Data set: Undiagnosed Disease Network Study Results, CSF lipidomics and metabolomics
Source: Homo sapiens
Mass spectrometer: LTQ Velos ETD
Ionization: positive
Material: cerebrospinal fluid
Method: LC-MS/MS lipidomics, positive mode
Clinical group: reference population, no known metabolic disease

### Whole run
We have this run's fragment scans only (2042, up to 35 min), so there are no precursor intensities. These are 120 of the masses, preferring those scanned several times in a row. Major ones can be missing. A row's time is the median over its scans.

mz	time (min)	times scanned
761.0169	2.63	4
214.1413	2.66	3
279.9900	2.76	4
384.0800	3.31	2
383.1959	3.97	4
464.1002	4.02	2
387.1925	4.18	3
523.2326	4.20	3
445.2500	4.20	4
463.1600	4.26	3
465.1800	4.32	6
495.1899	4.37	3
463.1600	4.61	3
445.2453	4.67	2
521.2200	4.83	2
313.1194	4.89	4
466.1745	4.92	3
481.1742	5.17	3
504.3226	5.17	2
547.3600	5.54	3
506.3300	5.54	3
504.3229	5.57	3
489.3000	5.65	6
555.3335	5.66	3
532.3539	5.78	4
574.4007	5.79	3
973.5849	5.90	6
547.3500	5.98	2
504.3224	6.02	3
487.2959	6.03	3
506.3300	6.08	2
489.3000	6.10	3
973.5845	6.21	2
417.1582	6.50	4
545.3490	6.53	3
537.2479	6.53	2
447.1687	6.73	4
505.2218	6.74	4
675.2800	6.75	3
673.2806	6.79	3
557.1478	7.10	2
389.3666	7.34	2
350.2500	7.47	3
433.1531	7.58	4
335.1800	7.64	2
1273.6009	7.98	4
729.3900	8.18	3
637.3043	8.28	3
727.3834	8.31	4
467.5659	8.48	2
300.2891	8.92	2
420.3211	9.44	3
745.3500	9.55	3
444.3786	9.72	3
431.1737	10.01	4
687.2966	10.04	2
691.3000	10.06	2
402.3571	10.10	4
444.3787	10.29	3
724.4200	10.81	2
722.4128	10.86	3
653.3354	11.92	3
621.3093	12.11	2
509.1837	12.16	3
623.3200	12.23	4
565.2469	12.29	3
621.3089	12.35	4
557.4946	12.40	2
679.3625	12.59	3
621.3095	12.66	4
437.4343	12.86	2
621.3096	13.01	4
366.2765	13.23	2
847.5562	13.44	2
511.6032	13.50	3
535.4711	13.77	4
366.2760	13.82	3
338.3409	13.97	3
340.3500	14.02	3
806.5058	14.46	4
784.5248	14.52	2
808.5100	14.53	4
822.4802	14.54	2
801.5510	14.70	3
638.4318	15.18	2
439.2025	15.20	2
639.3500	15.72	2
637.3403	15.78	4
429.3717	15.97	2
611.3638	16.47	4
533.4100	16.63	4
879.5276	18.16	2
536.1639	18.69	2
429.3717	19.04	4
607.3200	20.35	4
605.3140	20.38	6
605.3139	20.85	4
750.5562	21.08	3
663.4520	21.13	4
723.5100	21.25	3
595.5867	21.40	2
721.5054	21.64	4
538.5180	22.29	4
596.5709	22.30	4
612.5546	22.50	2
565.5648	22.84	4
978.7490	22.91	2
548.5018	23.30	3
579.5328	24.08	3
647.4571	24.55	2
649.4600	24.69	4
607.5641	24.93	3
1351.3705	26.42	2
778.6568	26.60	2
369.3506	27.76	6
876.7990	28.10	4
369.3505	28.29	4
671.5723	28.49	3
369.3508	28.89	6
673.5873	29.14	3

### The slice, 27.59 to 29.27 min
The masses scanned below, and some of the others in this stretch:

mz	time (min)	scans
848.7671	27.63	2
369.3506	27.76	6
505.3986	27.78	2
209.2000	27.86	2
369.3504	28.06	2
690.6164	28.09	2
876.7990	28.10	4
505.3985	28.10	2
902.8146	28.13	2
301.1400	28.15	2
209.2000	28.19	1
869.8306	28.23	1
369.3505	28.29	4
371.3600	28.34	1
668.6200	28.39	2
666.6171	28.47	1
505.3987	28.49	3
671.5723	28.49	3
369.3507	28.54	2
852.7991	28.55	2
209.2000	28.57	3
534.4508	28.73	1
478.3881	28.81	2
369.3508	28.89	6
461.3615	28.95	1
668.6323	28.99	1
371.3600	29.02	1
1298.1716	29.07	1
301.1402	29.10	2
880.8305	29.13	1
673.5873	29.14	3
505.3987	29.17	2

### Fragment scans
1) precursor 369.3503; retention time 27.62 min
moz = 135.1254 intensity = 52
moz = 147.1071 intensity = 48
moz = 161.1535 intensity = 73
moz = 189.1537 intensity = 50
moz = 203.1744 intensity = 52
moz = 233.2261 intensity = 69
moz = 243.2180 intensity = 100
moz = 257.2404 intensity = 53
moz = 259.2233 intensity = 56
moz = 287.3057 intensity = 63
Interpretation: The ion is C27H45+. A better scan would help confirm this. Much of the strong signal is not assigned to this ion.

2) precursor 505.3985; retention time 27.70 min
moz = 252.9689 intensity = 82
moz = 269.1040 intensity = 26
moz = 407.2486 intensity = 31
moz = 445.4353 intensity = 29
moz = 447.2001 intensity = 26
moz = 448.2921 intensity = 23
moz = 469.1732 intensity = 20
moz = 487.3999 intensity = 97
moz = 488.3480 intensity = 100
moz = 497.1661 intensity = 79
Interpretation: Best ion formula, uncertain: C30H53N2O4+. A better scan would help confirm this. Much of the strong signal is not assigned to this ion.

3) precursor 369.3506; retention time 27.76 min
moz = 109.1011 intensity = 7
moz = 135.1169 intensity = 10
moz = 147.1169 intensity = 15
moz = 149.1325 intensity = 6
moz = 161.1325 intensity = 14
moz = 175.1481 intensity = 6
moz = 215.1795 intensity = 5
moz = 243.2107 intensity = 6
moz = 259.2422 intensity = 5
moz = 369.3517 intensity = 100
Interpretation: The ion is C27H45+. Likely class: Steroids and steroid derivatives.
Annotated peaks:
  109.1011: C8H13+
  135.1169: C10H15+
  147.1169: C11H15+
  149.1325: C11H17+
  161.1325: C12H17+
  175.1481: C13H19+
  215.1795: C16H23+
  243.2107: C18H27+
  259.2422: C19H31+
  369.3517: C27H45+ precursor

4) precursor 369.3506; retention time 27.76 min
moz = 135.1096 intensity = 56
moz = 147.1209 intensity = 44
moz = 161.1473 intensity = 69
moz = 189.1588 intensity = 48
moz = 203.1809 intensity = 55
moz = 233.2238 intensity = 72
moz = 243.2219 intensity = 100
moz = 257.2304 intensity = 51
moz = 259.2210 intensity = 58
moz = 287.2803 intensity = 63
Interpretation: Best ion formula, uncertain: C27H45+. A better scan would help confirm this. Much of the strong signal is not assigned to this ion.

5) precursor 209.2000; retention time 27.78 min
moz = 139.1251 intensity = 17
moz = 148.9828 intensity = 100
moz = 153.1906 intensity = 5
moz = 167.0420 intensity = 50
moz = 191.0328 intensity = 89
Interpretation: Best ion formula, uncertain: C13H25N2+. A better scan would help confirm this. Much of the strong signal is not assigned to this ion.

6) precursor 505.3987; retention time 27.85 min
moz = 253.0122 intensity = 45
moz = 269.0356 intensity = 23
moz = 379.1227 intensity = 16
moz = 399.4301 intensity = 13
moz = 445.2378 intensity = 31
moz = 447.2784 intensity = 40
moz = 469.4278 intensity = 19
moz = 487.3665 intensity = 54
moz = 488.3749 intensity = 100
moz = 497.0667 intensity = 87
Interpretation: Best ion formula, uncertain: C30H53N2O4+.

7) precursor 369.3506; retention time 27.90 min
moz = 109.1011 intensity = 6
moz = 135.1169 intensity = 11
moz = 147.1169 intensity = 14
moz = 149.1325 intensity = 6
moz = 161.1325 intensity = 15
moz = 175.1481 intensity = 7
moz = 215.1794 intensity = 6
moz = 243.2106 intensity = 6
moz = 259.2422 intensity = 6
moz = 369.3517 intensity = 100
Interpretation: The ion is C27H45+. Likely class: Steroids and steroid derivatives.
Annotated peaks:
  109.1011: C8H13+
  135.1169: C10H15+
  147.1169: C11H15+
  149.1325: C11H17+
  161.1325: C12H17+
  175.1481: C13H19+
  215.1794: C16H23+
  243.2106: C18H27+
  259.2422: C19H31+
  369.3517: C27H45+ precursor

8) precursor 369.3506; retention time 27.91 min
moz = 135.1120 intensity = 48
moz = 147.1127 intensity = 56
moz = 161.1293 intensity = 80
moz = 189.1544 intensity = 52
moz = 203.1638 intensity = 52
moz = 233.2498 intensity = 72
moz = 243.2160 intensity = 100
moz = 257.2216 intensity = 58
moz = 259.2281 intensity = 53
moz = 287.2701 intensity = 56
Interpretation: Best ion formula, uncertain: C27H45+. A better scan would help confirm this. Much of the strong signal is not assigned to this ion.

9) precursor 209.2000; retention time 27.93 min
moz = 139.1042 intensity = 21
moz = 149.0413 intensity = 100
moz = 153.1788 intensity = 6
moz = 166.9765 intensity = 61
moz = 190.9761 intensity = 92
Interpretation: Best ion formula, uncertain: C13H25N2+. A better scan would help confirm this. Much of the strong signal is not assigned to this ion.

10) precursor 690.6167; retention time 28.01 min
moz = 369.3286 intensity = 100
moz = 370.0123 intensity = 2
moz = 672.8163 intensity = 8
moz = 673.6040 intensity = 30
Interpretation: Best ion formula, uncertain: C47H80NO2+. A better scan would help confirm this. Much of the strong signal is not assigned to this ion.

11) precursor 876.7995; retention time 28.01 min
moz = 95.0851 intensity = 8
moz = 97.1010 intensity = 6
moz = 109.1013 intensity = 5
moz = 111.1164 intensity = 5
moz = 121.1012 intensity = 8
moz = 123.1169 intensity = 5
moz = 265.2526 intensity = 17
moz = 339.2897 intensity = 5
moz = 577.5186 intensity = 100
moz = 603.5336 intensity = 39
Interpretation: Lipid: TG 52:2 (C55H102O6, [M+NH4]+).
Annotated peaks:
  95.0851: C7H11+
  97.1010: C7H13+
  109.1013: C8H13+
  111.1164: C8H15+
  121.1012: C9H13+
  123.1169: C9H15+
  265.2526: C18H33O+
  339.2897: C21H39O3+
  577.5186: C37H69O4+
  603.5336: C39H71O4+

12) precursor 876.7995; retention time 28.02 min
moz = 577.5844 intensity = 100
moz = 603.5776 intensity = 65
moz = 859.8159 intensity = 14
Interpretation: Best ion formula, uncertain: C55H106NO6+. A better scan would help confirm this.

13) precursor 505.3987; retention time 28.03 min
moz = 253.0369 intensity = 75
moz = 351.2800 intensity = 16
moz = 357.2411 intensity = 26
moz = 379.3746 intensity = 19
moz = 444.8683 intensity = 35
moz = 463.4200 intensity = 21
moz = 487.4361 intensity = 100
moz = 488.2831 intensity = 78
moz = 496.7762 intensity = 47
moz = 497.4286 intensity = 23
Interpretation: The ion is C30H53N2O4+. A better scan would help confirm this.

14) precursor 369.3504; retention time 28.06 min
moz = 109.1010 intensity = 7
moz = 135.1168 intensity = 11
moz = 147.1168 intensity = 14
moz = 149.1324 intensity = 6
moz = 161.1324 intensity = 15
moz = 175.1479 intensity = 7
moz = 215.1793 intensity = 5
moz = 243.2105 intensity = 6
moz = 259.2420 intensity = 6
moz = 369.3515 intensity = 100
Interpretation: The ion is C27H45+. Likely class: Steroids and steroid derivatives.
Annotated peaks:
  109.1010: C8H13+
  135.1168: C10H15+
  147.1168: C11H15+
  149.1324: C11H17+
  161.1324: C12H17+
  175.1479: C13H19+
  215.1793: C16H23+
  243.2105: C18H27+
  259.2420: C19H31+
  369.3515: C27H45+ precursor

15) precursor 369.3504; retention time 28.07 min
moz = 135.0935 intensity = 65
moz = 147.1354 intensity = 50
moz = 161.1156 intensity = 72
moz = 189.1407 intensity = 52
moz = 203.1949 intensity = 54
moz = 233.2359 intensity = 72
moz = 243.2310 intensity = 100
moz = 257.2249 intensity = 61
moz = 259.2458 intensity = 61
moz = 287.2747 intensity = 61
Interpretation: Best ion formula, uncertain: C27H45+. A better scan would help confirm this. Much of the strong signal is not assigned to this ion.

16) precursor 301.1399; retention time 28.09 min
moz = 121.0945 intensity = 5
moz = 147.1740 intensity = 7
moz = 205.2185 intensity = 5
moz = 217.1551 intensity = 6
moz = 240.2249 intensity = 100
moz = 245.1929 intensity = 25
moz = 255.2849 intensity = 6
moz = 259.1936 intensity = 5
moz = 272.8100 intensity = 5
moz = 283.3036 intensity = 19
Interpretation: Best ion formula, uncertain: C16H22NaO4+.

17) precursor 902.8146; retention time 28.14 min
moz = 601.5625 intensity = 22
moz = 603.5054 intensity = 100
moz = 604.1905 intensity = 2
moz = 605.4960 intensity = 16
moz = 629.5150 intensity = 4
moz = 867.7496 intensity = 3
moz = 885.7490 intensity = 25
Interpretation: Best ion formula, uncertain: C57H108NO6+. Much of the strong signal is not assigned to this ion.

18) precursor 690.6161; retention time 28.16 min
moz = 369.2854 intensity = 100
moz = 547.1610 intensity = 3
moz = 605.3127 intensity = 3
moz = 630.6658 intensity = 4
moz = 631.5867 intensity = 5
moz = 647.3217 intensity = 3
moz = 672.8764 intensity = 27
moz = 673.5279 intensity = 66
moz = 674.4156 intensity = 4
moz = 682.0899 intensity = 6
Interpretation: Best ion formula, uncertain: C47H80NO2+. A better scan would help confirm this. Much of the strong signal is not assigned to this ion.

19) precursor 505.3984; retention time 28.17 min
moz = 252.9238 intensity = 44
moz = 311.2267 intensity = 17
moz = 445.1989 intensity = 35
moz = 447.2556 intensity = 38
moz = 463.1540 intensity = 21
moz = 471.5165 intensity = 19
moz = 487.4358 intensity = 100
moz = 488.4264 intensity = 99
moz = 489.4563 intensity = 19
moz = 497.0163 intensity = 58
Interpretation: Best ion formula, uncertain: C30H53N2O4+. A better scan would help confirm this. Much of the strong signal is not assigned to this ion.

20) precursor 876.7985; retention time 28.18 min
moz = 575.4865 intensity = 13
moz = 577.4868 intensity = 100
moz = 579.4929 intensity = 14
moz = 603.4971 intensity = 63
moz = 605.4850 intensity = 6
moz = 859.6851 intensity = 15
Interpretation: Best ion formula, uncertain: C55H106NO6+.

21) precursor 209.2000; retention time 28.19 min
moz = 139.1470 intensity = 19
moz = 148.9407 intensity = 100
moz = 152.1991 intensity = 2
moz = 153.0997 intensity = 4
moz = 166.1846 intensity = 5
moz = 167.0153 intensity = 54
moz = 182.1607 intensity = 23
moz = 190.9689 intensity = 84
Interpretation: Best ion formula, uncertain: C13H25N2+. A better scan would help confirm this. Much of the strong signal is not assigned to this ion.

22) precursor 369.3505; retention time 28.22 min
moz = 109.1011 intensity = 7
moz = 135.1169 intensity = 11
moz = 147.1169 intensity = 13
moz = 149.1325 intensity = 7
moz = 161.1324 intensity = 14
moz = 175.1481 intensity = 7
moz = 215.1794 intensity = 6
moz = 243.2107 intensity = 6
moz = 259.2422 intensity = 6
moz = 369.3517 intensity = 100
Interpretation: The ion is C27H45+. Likely class: Steroids and steroid derivatives.
Annotated peaks:
  109.1011: C8H13+
  135.1169: C10H15+
  147.1169: C11H15+
  149.1325: C11H17+
  161.1324: C12H17+
  175.1481: C13H19+
  215.1794: C16H23+
  243.2107: C18H27+
  259.2422: C19H31+
  369.3517: C27H45+ precursor

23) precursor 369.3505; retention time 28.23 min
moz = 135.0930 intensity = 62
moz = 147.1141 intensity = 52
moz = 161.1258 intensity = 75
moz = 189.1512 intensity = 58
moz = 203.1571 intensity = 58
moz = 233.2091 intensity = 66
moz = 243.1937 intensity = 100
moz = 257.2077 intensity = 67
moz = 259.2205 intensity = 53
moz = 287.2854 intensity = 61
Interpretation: The ion is C27H45+. A better scan would help confirm this. Much of the strong signal is not assigned to this ion.

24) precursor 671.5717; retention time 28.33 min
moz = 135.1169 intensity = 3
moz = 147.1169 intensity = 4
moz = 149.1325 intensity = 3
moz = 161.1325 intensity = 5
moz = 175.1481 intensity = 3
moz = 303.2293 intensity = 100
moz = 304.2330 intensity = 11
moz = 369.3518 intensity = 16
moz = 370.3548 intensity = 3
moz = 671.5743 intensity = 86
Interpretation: A weak lead: CE 18:2, C45H76O2, [M+Na]+.
Annotated peaks:
  147.1169: C11H15+
  161.1325: C12H17+
  303.2293: C18H32NaO2+
  369.3518: C27H45+
  671.5743: C45H76NaO2+ precursor

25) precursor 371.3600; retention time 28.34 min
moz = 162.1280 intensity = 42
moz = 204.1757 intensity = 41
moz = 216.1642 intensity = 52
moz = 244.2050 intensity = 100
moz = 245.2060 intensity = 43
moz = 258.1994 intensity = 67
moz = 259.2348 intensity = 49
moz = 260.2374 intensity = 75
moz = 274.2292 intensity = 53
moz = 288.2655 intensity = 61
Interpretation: Small ions: 162.1280 C11H16N+.

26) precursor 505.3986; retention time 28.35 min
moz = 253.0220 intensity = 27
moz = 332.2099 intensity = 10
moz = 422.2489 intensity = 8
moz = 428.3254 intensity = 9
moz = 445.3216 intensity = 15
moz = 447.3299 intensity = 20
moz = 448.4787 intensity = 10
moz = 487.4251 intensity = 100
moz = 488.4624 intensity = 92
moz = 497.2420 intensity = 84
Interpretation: Best ion formula, uncertain: C30H53N2O4+. A better scan would help confirm this. Much of the strong signal is not assigned to this ion.

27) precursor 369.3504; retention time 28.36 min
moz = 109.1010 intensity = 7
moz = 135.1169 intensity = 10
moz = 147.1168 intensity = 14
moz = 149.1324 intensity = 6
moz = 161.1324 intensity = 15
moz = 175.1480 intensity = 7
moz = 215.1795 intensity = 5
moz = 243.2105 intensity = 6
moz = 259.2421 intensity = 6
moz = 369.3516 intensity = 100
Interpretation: The ion is C27H45+. Likely class: Steroids and steroid derivatives.
Annotated peaks:
  109.1010: C8H13+
  135.1169: C10H15+
  147.1168: C11H15+
  149.1324: C11H17+
  161.1324: C12H17+
  175.1480: C13H19+
  215.1795: C16H23+
  243.2105: C18H27+
  259.2421: C19H31+
  369.3516: C27H45+ precursor

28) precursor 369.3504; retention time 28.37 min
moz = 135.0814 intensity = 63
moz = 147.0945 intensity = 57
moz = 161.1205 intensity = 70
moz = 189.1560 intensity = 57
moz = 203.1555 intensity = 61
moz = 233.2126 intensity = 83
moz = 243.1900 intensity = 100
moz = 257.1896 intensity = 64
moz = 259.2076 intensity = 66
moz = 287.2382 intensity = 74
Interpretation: Best ion formula, uncertain: C27H45+. A better scan would help confirm this. Much of the strong signal is not assigned to this ion.

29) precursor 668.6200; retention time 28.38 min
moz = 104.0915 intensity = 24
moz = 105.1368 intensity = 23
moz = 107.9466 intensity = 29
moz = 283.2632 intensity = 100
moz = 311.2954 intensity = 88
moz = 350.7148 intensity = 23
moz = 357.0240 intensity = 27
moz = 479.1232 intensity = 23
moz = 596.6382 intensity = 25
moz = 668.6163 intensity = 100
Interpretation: Best ion formula, uncertain: C41H82NO5+. A better scan would help confirm this.

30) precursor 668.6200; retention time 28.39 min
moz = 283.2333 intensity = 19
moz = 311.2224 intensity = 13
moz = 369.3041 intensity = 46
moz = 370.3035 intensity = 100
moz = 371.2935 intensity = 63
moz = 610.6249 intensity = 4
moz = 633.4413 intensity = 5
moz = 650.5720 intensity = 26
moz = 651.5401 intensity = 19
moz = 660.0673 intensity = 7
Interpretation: Best ion formula, uncertain: C41H82NO5+. A better scan would help confirm this. Much of the strong signal is not assigned to this ion.

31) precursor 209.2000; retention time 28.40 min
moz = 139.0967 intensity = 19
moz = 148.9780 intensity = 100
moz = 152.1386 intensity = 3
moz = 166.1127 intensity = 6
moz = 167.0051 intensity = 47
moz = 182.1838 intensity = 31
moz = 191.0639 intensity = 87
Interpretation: Best ion formula, uncertain: C13H25N2+. A better scan would help confirm this. Much of the strong signal is not assigned to this ion.

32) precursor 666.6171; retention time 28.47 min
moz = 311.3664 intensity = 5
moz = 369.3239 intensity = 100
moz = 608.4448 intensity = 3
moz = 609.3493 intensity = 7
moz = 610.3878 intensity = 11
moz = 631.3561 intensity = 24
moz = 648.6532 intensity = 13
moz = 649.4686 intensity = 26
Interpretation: Appears at about the same time as scan 24, and together they fit one molecule, C45H76O2, as [M+Na]+ there and [M+NH4]+ here. So this ion is probably C45H80NO2+.

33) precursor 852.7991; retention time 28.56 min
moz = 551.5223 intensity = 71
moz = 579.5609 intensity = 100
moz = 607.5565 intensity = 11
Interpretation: Best ion formula, uncertain: C53H106NO6+. Likely class: Glycerolipids.

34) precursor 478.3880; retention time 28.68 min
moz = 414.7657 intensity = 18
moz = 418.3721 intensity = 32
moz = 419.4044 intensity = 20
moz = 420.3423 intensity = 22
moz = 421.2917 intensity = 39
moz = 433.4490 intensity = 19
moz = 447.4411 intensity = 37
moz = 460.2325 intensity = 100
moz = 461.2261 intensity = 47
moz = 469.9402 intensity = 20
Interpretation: Best ion formula, uncertain: C29H52NO4+. Much of the strong signal is not assigned to this ion.

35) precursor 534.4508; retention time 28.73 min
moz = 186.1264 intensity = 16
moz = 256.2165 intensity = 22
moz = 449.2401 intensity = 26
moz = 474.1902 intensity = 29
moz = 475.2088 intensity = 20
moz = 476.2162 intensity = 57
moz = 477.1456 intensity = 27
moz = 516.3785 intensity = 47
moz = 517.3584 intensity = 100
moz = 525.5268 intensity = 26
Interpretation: Best ion formula, uncertain: C33H60NO4+. A better scan would help confirm this. Much of the strong signal is not assigned to this ion.

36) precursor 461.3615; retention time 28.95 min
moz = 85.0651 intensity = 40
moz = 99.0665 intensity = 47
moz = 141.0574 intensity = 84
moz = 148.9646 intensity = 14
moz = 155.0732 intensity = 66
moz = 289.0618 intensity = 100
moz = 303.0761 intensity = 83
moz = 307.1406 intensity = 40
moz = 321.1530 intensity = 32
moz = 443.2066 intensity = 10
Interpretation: Small ions: 99.0665 C3H7N4+, 85.0651 C5H9O+.

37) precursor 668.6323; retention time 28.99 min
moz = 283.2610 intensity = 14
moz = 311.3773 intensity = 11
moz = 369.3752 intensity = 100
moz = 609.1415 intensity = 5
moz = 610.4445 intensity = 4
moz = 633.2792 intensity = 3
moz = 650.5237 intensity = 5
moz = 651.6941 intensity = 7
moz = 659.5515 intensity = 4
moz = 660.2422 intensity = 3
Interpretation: The ion is C45H82NO2+. A better scan would help confirm this.

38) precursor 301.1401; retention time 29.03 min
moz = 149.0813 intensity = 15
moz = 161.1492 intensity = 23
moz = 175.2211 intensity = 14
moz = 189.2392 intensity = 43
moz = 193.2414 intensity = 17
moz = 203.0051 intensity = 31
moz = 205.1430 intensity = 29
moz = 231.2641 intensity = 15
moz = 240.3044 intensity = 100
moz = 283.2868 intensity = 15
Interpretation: The ion is C16H22NaO4+. This ion alone may not settle the call.

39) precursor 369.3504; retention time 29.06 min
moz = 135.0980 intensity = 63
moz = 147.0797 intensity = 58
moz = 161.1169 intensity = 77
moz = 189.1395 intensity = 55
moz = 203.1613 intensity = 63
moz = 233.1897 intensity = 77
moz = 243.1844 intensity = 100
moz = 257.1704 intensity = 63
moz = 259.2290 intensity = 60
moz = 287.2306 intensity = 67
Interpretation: Best ion formula, uncertain: C27H45+. A better scan would help confirm this. Much of the strong signal is not assigned to this ion.

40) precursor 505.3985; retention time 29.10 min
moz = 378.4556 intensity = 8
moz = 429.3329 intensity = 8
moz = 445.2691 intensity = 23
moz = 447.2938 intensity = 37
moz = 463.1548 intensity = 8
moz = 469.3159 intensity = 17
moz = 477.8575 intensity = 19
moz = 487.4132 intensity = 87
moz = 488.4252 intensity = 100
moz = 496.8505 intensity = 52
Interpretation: Best ion formula, uncertain: C30H53N2O4+. A better scan would help confirm this. Much of the strong signal is not assigned to this ion.

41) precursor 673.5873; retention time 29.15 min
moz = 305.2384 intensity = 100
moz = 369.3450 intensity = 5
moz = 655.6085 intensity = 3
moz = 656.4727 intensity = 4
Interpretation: Best ion formula, uncertain: C45H78NaO2+. A better scan would help confirm this. Much of the strong signal is not assigned to this ion.

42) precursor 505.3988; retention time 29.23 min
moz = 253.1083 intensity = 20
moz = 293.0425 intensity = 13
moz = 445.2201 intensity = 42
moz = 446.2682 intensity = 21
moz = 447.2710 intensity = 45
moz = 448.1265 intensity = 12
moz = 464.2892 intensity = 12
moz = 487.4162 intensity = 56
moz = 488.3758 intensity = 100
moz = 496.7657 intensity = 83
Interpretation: Best ion formula, uncertain: C30H53N2O4+. A better scan would help confirm this.

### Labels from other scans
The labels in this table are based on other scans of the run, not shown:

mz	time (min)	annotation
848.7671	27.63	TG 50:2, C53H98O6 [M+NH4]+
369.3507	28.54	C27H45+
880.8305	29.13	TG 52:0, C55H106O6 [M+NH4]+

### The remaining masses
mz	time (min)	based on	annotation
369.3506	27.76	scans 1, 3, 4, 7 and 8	probably C27H45+ (the spectrum may be mixed)
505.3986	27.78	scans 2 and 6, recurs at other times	tentatively C30H53N2O4+ (the spectrum may be mixed) (perhaps background, or a peak's tail)
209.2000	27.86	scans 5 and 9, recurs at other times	tentatively C13H25N2+ (the spectrum may be mixed) (perhaps background, or a peak's tail)
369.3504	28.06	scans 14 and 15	C27H45+
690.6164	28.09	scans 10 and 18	tentatively C47H80NO2+ (the spectrum may be mixed)
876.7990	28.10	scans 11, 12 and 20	TG 52:2, C55H102O6 [M+NH4]+
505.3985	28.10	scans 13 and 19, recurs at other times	probably C30H53N2O4+ (perhaps background, or a peak's tail)
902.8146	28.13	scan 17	tentatively C57H108NO6+ (the spectrum may be mixed)
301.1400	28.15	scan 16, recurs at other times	tentatively C16H22NaO4+ (perhaps background, or a peak's tail)
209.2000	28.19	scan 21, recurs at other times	tentatively C13H25N2+ (the spectrum may be mixed) (perhaps background, or a peak's tail)
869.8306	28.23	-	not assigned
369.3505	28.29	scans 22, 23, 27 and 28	C27H45+
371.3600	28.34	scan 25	not assigned
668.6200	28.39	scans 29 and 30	tentatively C41H82NO5+
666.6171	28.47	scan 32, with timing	probably [M+NH4]+ of the molecule that gives 671.5723 (tentatively CE 18:2)
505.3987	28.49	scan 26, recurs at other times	tentatively C30H53N2O4+ (the spectrum may be mixed) (perhaps background, or a peak's tail)
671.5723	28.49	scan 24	tentatively CE 18:2, C45H76O2 [M+Na]+
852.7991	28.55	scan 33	tentatively C53H106NO6+
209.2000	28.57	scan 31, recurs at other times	tentatively C13H25N2+ (the spectrum may be mixed) (perhaps background, or a peak's tail)
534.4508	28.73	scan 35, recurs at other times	tentatively C33H60NO4+ (the spectrum may be mixed) (perhaps background, or a peak's tail)
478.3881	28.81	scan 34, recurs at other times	tentatively C29H52NO4+ (the spectrum may be mixed) (perhaps background, or a peak's tail)
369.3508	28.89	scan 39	tentatively C27H45+ (the spectrum may be mixed)
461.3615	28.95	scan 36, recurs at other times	not assigned (perhaps background, or a peak's tail)
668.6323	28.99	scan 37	probably C45H82NO2+
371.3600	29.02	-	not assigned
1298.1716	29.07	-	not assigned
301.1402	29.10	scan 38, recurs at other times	probably C16H22NaO4+ (perhaps background, or a peak's tail)
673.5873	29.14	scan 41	tentatively C45H78NaO2+ (the spectrum may be mixed)
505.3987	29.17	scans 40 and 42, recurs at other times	tentatively C30H53N2O4+ (the spectrum may be mixed) (perhaps background, or a peak's tail)

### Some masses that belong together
- At 28.49 min, 2 masses probably come from one molecule, tentatively CE 18:2 (C45H76O2): 671.5723 [M+Na]+ and 666.6171 [M+NH4]+.